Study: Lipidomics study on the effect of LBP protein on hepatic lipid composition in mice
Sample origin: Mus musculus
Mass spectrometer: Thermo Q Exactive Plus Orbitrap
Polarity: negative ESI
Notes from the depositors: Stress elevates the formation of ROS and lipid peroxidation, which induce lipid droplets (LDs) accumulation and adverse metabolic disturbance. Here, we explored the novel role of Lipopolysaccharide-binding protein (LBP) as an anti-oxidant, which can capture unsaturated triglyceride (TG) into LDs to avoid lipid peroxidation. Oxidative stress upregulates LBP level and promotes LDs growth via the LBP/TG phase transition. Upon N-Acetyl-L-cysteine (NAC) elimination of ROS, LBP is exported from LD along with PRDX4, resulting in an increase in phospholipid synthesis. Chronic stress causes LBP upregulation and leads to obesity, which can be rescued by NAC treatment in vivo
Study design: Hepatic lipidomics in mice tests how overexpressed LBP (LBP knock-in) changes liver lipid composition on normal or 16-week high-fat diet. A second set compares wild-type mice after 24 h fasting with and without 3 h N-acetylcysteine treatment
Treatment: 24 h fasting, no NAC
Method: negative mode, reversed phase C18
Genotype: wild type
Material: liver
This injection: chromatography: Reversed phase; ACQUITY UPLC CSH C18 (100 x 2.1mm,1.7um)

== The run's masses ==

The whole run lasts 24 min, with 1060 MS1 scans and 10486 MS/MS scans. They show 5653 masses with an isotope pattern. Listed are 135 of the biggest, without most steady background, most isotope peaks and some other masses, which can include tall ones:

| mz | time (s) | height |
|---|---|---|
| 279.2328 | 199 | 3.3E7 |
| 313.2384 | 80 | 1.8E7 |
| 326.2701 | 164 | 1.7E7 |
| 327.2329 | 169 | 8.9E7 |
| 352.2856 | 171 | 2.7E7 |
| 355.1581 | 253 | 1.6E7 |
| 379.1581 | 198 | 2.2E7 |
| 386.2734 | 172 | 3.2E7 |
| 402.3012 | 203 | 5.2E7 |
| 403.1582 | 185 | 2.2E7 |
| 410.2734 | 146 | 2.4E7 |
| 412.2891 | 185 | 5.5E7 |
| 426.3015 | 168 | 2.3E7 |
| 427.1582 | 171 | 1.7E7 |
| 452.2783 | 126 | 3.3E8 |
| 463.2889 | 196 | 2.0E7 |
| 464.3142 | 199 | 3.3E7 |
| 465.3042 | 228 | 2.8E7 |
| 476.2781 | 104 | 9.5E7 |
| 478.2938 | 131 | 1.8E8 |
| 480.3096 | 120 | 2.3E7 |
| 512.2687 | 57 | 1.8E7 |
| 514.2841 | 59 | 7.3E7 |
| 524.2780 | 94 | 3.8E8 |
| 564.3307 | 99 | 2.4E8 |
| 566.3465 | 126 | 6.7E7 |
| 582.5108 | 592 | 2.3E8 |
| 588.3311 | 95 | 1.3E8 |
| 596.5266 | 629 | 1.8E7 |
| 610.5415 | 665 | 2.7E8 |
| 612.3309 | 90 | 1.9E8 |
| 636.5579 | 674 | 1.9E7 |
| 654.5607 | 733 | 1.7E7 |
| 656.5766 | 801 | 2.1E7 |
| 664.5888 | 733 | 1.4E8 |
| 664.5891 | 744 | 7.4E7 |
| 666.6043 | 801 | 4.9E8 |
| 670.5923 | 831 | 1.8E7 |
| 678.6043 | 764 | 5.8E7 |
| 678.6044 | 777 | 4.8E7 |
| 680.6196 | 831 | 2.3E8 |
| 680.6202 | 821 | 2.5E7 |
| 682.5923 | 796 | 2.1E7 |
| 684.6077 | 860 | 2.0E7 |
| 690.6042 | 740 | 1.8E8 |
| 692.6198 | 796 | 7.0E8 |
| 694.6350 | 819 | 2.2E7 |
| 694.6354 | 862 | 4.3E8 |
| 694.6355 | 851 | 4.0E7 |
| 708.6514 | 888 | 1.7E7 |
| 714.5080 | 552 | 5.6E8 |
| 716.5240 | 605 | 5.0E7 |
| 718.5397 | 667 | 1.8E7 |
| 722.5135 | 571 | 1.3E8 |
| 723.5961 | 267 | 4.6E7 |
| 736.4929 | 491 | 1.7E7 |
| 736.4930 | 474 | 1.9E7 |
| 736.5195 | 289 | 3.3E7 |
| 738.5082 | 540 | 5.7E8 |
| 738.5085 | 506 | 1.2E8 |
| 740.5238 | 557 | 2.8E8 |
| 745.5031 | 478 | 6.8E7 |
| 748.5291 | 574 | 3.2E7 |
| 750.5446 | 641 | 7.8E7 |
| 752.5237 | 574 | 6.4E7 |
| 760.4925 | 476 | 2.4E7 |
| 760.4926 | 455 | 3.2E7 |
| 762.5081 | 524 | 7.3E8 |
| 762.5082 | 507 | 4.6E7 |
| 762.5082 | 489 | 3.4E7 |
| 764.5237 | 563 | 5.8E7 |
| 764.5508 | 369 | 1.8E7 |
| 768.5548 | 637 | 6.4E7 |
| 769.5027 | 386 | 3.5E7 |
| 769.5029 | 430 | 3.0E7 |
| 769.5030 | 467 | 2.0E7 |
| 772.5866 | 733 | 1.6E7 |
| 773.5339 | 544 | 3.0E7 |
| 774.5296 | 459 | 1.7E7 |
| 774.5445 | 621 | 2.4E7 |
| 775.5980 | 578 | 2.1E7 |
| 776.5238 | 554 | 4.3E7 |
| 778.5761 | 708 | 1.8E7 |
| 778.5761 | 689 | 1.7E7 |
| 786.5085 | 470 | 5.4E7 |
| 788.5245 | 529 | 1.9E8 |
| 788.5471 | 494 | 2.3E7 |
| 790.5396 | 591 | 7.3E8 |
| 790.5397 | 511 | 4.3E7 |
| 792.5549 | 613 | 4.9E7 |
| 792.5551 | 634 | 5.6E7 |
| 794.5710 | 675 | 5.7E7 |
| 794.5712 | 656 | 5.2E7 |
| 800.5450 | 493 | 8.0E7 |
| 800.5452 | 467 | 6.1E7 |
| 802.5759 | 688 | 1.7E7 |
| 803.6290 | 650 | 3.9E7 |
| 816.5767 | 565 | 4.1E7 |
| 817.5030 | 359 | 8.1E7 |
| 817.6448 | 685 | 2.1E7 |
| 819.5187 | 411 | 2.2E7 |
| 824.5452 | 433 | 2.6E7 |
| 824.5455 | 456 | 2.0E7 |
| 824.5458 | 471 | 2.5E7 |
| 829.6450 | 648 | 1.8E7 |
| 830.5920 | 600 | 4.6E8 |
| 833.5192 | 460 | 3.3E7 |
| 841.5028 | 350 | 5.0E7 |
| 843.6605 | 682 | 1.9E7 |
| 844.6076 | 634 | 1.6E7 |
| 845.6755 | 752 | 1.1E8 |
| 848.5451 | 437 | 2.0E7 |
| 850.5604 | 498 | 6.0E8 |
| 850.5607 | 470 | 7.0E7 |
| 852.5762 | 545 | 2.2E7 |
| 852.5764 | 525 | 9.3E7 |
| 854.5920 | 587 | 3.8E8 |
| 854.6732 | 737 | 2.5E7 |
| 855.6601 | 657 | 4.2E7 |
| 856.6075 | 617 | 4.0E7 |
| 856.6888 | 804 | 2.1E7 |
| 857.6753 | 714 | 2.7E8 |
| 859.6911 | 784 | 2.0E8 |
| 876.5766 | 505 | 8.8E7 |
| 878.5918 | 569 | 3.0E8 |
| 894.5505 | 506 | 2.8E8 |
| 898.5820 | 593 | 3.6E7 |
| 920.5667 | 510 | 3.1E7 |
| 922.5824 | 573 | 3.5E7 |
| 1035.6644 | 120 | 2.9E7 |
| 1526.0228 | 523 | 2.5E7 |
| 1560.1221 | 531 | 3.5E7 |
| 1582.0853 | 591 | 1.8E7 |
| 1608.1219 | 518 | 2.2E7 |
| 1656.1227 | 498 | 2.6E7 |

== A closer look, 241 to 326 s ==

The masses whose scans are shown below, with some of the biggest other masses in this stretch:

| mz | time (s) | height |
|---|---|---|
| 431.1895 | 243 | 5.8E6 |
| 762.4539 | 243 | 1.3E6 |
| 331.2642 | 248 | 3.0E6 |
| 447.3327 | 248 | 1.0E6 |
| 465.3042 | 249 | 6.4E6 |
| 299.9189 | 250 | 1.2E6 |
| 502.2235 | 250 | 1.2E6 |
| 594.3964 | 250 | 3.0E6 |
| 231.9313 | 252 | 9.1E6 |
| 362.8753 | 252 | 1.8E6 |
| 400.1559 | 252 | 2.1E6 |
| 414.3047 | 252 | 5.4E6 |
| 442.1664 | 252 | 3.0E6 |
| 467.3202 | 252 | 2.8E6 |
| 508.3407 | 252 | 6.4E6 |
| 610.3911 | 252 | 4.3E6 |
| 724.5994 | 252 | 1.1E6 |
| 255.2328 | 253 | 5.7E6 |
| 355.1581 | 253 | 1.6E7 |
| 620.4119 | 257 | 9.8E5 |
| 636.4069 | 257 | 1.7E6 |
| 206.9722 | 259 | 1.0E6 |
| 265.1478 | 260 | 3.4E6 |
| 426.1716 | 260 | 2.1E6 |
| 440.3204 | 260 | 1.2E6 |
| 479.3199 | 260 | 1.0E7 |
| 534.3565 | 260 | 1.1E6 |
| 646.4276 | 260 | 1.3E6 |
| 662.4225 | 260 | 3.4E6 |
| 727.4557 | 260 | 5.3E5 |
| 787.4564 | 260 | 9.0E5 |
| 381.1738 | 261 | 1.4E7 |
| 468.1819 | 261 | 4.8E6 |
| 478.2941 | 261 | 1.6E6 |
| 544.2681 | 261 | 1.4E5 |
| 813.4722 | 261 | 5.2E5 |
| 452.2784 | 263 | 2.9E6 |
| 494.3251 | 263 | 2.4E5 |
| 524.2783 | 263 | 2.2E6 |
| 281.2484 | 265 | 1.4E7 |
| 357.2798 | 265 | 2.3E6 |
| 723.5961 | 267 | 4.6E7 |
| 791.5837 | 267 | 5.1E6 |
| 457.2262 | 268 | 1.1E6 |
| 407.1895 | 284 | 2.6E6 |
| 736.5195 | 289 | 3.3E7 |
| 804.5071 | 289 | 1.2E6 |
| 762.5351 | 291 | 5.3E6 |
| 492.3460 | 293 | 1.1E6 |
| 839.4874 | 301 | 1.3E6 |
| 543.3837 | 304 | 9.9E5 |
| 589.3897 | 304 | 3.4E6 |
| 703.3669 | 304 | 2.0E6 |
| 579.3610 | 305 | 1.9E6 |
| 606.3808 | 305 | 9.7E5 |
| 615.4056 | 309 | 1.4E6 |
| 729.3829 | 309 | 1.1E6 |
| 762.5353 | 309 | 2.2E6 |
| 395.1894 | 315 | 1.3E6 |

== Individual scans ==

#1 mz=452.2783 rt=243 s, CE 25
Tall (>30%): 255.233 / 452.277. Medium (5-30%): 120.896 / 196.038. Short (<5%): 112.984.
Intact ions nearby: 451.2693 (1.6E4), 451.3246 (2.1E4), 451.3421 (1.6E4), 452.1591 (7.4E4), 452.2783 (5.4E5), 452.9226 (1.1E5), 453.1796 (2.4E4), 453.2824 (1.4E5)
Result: Peaks explained: 255.233 C16H31O2-, 196.038 C5H11NO5P-. Fragments are those of a lysophosphatidylethanolamine. Mass fits LPE 16:0, C21H44NO7P, as [M-H]-.

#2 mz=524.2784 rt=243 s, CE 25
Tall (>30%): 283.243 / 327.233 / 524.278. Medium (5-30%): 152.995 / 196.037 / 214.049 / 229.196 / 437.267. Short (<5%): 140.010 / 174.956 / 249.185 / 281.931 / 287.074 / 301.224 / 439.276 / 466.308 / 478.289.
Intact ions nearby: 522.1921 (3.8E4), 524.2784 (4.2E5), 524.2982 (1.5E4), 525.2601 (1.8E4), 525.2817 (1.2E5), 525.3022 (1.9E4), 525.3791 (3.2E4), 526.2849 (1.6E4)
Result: lysophosphatidylethanolamine; LPE 22:6; C27H44NO7P; [M-H]-.

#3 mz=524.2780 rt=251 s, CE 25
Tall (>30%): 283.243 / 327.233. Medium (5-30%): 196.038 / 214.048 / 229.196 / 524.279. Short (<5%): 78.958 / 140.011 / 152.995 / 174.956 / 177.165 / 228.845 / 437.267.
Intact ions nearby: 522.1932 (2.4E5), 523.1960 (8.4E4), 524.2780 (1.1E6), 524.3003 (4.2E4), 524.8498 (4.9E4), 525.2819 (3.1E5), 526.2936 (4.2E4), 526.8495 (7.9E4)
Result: Level 3: LPE 22:6 | C27H44NO7P | [M-H]-.

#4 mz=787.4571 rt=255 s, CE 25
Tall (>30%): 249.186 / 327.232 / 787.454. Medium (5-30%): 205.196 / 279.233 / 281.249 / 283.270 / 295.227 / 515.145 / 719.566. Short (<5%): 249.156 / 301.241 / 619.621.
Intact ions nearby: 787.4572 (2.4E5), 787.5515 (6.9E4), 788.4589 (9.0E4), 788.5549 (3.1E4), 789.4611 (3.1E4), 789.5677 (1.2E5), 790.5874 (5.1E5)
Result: Ion C44H68O10P-, likely [M-H]- of C44H69O10P; structure open. Confidence 0.91. Likely class: Glycerophospholipids.

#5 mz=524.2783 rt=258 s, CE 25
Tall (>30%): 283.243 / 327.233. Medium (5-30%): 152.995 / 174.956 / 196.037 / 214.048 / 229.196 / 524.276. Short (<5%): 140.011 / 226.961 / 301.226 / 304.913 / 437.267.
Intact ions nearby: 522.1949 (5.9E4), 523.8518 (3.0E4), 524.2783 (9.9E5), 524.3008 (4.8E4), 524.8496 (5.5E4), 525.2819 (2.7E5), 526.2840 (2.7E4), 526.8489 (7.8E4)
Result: LPE 22:6, C27H44NO7P, [M-H]-; lysophosphatidylethanolamine by its class-specific fragments. Double-bond position and branching are not determined.

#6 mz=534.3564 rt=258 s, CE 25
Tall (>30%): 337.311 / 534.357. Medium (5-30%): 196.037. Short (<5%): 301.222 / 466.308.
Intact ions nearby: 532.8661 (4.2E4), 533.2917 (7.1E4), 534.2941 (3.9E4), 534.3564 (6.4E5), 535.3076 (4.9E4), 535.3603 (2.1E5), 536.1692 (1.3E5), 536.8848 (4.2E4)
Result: Peaks explained: 466.308 C26H45NO4P-, 337.311 C22H41O2-, 196.037 C5H11NO5P-. lysophosphatidylethanolamine; LPE 22:1; C27H54NO7P; [M-H]-.

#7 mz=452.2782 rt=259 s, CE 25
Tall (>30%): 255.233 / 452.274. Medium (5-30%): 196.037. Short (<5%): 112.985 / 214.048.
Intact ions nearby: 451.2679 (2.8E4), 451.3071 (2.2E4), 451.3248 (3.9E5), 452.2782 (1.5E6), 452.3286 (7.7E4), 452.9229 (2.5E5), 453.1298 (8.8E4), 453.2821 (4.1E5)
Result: Fragment formulas: 255.233 C16H31O2-, 196.037 C5H11NO5P-. Fragments are those of a lysophosphatidylethanolamine. Mass fits LPE 16:0, C21H44NO7P, as [M-H]-.

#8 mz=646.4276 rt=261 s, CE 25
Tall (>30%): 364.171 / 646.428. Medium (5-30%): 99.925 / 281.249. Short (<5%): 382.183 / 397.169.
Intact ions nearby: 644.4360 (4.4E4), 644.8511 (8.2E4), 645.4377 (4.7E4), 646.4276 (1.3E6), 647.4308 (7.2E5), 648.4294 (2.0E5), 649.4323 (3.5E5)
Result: Formula candidates: C44H56NO3-, score 0.36. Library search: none.

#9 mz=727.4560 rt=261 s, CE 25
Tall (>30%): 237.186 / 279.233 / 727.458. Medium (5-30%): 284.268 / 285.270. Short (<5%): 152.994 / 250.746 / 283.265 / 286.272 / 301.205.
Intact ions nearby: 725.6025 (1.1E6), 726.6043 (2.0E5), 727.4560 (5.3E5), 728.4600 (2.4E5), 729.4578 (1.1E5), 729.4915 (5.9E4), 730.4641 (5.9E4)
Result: The fragments point to phosphatidylglycerol (or its isomer BMP): PG 15:2_18:2, C39H69O10P, [M-H]-.

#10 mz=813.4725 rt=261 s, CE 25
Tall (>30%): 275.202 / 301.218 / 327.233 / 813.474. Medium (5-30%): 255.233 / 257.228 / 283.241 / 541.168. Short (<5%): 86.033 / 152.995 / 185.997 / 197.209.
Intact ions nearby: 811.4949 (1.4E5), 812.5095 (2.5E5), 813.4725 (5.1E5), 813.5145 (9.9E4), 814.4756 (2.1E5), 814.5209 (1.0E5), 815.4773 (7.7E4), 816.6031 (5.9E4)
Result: PG 40:10, C46H71O10P, [M-H]-; phosphatidylglycerol (or its isomer BMP) by its class-specific fragments.

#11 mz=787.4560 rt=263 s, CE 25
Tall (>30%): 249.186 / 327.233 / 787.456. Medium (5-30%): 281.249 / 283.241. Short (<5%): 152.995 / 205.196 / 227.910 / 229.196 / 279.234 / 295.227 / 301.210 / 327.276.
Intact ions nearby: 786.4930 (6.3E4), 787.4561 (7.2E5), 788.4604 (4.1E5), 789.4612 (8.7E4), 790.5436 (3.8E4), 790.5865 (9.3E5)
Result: Level 3: PG 16:3_22:6 | C44H69O10P | [M-H]-.

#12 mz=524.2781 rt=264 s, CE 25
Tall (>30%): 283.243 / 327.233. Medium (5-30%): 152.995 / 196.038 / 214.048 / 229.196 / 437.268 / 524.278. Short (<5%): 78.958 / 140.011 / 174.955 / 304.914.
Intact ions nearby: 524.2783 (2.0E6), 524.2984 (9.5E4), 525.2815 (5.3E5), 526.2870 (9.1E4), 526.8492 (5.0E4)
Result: Level 3: LPE 22:6 | C27H44NO7P | [M-H]-.

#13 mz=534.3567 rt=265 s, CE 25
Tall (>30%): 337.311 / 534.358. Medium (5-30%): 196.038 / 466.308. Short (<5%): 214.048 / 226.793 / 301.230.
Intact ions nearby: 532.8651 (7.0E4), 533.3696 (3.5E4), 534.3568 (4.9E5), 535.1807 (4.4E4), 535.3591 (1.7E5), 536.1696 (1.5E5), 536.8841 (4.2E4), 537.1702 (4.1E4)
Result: [M-H]- of LPE 22:1, C27H54NO7P (rule-based lipid annotation).

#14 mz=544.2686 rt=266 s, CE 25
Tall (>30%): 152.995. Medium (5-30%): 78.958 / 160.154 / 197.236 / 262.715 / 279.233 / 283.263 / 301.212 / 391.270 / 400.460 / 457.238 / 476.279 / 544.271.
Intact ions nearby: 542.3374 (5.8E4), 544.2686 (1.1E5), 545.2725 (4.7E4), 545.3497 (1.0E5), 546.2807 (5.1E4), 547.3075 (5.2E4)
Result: Tentatively the lipid LPS 20:4 (C26H44NO9P, [M-H]-). A better scan would help confirm this. Confidence 0.66.

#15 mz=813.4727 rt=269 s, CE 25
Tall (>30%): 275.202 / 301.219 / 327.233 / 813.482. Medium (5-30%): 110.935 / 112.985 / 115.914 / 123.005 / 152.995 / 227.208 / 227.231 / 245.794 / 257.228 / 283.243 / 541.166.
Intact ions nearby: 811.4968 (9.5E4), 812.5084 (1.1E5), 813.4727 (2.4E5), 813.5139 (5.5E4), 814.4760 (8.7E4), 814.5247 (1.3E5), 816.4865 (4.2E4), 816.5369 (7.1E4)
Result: PG 18:4_22:6, C46H71O10P, [M-H]-; phosphatidylglycerol (or its isomer BMP) by its class-specific fragments.

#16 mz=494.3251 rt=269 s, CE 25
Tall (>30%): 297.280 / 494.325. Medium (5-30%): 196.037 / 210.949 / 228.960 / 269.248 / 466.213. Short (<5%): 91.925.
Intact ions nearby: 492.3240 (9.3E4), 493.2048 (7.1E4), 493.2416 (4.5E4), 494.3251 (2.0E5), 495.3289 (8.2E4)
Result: lysophosphatidylethanolamine; LPE 19:0; C24H50NO7P; [M-H]-.

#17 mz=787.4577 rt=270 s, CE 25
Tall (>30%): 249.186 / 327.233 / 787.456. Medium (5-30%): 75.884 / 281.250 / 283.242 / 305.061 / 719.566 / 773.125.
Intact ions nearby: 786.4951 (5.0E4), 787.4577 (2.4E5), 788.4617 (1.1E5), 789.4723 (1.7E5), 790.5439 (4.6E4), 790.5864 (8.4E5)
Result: Ion C44H68O10P-, likely [M-H]- of C44H69O10P; structure open. Confidence 0.99.

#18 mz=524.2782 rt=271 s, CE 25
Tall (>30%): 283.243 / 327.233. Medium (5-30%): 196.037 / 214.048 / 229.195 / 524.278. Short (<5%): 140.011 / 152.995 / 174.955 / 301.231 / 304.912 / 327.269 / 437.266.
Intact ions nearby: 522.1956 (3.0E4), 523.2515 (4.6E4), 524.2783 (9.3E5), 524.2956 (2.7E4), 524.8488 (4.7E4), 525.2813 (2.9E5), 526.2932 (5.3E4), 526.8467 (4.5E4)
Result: Level 3: LPE 22:6 | C27H44NO7P | [M-H]-. Double-bond position and branching are not determined.

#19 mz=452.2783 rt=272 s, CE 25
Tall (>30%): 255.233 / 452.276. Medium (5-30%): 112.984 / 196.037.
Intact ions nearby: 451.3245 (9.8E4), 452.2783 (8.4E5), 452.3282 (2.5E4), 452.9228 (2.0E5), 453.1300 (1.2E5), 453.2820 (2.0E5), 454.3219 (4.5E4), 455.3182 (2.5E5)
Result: Level 3: LPE 16:0 | C21H44NO7P | [M-H]-.

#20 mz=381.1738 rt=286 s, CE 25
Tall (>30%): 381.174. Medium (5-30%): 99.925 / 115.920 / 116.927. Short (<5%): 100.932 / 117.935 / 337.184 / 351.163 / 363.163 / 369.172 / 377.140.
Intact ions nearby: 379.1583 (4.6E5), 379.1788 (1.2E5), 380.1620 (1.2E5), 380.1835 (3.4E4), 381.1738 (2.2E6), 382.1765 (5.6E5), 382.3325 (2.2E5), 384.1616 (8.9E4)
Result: Neutral losses: CH2O to 351.163, CO2 to 337.184. Formula: undetermined. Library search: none.

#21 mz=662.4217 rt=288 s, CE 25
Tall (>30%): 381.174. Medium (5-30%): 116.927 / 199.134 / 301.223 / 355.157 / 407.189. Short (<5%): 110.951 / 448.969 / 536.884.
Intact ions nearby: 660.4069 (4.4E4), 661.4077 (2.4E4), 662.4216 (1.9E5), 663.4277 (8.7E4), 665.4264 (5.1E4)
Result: Peaks explained: 407.189 C23H24FN4O2-, 355.157 C19H20FN4O2-, 199.134 C11H19O3-. C37H53FN7O3- fits the precursor's mass; [M-H]- of C37H54FN7O3. Structure not assigned.

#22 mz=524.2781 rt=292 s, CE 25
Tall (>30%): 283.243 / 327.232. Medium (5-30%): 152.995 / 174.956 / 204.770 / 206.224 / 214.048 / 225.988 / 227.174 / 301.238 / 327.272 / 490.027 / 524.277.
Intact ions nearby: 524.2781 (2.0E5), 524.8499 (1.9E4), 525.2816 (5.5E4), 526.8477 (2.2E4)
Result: lysophosphatidylethanolamine; LPE 22:6; C27H44NO7P; [M-H]-. The chain is known only by its carbons and double bonds.

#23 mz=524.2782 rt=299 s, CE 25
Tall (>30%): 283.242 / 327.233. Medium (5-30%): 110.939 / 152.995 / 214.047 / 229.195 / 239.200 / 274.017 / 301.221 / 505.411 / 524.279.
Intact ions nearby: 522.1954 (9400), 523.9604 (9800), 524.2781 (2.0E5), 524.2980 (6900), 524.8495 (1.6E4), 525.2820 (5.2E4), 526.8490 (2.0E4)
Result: Fragments are those of a lysophosphatidylethanolamine. Mass fits LPE 22:6, C27H44NO7P, as [M-H]-.

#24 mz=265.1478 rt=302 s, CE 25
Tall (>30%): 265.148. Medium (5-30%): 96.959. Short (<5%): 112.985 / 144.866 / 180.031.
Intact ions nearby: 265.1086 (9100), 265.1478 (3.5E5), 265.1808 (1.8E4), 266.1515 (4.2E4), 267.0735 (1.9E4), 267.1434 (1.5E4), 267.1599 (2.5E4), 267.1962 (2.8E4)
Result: Ion formula probably C12H25O4S-.

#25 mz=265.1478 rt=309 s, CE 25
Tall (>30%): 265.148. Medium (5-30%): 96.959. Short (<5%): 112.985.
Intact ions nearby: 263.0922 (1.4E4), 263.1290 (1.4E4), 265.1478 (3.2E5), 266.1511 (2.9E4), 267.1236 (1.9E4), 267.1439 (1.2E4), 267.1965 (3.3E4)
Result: Ion formula probably C12H25O4S-. A better scan would help confirm this.

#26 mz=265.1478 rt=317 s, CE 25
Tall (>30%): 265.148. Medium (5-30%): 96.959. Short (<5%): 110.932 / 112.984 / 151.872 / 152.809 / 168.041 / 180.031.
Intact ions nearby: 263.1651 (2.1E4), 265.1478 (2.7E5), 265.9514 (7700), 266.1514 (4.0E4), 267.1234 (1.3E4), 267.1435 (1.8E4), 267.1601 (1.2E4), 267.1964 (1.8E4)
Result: Ion formula C12H25O4S-; adduct and structure open. A better scan would help confirm this.

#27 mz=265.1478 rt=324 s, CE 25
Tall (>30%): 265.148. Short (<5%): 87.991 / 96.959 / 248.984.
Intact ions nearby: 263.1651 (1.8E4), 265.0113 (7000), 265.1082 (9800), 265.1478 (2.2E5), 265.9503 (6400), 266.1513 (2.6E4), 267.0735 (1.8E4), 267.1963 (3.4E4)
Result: Ion formula probably C12H25O4S-.

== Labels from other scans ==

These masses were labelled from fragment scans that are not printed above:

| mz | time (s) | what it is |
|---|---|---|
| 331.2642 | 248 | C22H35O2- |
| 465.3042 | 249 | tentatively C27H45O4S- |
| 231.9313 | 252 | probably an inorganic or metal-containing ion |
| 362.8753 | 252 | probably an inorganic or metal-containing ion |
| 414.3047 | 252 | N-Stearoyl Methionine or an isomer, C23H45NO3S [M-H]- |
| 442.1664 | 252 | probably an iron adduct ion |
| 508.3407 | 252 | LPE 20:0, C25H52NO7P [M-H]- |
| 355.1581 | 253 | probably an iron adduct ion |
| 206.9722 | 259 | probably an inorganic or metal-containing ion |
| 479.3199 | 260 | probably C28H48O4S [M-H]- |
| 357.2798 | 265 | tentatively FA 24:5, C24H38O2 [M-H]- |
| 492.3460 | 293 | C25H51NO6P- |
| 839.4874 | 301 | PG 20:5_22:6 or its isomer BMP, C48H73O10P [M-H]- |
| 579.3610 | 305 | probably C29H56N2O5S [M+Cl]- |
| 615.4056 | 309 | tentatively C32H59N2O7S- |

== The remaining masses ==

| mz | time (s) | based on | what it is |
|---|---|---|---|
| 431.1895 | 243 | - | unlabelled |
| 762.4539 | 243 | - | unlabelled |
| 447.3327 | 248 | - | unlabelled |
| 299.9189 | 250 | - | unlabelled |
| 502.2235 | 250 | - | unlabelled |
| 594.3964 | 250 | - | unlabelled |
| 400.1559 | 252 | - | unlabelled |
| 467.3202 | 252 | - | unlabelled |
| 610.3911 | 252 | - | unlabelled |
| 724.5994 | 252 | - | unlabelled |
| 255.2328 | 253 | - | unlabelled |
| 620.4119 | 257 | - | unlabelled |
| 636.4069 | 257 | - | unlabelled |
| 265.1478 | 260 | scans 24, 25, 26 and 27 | tentatively C12H25O4S- |
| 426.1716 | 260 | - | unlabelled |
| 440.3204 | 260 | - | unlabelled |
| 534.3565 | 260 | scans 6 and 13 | LPE 22:1, C27H54NO7P [M-H]- |
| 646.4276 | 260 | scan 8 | unlabelled |
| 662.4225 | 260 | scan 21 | probably C37H54FN7O3 [M-H]- |
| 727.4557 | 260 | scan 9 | PG 15:2_18:2 or its isomer BMP, C39H69O10P [M-H]- |
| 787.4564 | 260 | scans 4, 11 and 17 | PG 16:3_22:6 or its isomer BMP, C44H69O10P [M-H]- |
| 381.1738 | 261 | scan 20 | unlabelled |
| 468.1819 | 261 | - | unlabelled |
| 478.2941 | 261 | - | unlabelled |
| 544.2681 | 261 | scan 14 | tentatively LPS 20:4, C26H44NO9P [M-H]- |
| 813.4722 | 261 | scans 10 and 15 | PG 40:10 or its isomer BMP, C46H71O10P [M-H]- |
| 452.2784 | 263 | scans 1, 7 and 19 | LPE 16:0, C21H44NO7P [M-H]- |
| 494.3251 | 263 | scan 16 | LPE 19:0, C24H50NO7P [M-H]- |
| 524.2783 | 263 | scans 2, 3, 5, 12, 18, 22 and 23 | LPE 22:6, C27H44NO7P [M-H]- |
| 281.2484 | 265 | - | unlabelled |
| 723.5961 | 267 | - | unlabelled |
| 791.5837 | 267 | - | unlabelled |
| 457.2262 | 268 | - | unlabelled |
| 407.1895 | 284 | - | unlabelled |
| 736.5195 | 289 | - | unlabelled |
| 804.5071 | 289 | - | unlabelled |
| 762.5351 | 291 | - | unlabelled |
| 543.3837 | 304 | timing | probably [M-H]- of the molecule that gives 579.3610 (C29H56N2O5S) |
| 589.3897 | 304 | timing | probably [M+HCOO]- of the molecule that gives 579.3610 (C29H56N2O5S) |
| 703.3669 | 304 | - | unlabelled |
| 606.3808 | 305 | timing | probably [M+NO3]- of the molecule that gives 579.3610 (C29H56N2O5S) |
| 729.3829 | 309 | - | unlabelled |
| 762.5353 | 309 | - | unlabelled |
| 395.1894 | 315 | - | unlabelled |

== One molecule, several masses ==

- At 305 s, 4 masses probably come from one molecule, C29H56N2O5S: 579.3610 [M+Cl]-, 543.3837 [M-H]-, 589.3897 [M+HCOO]- and 606.3808 [M+NO3]-.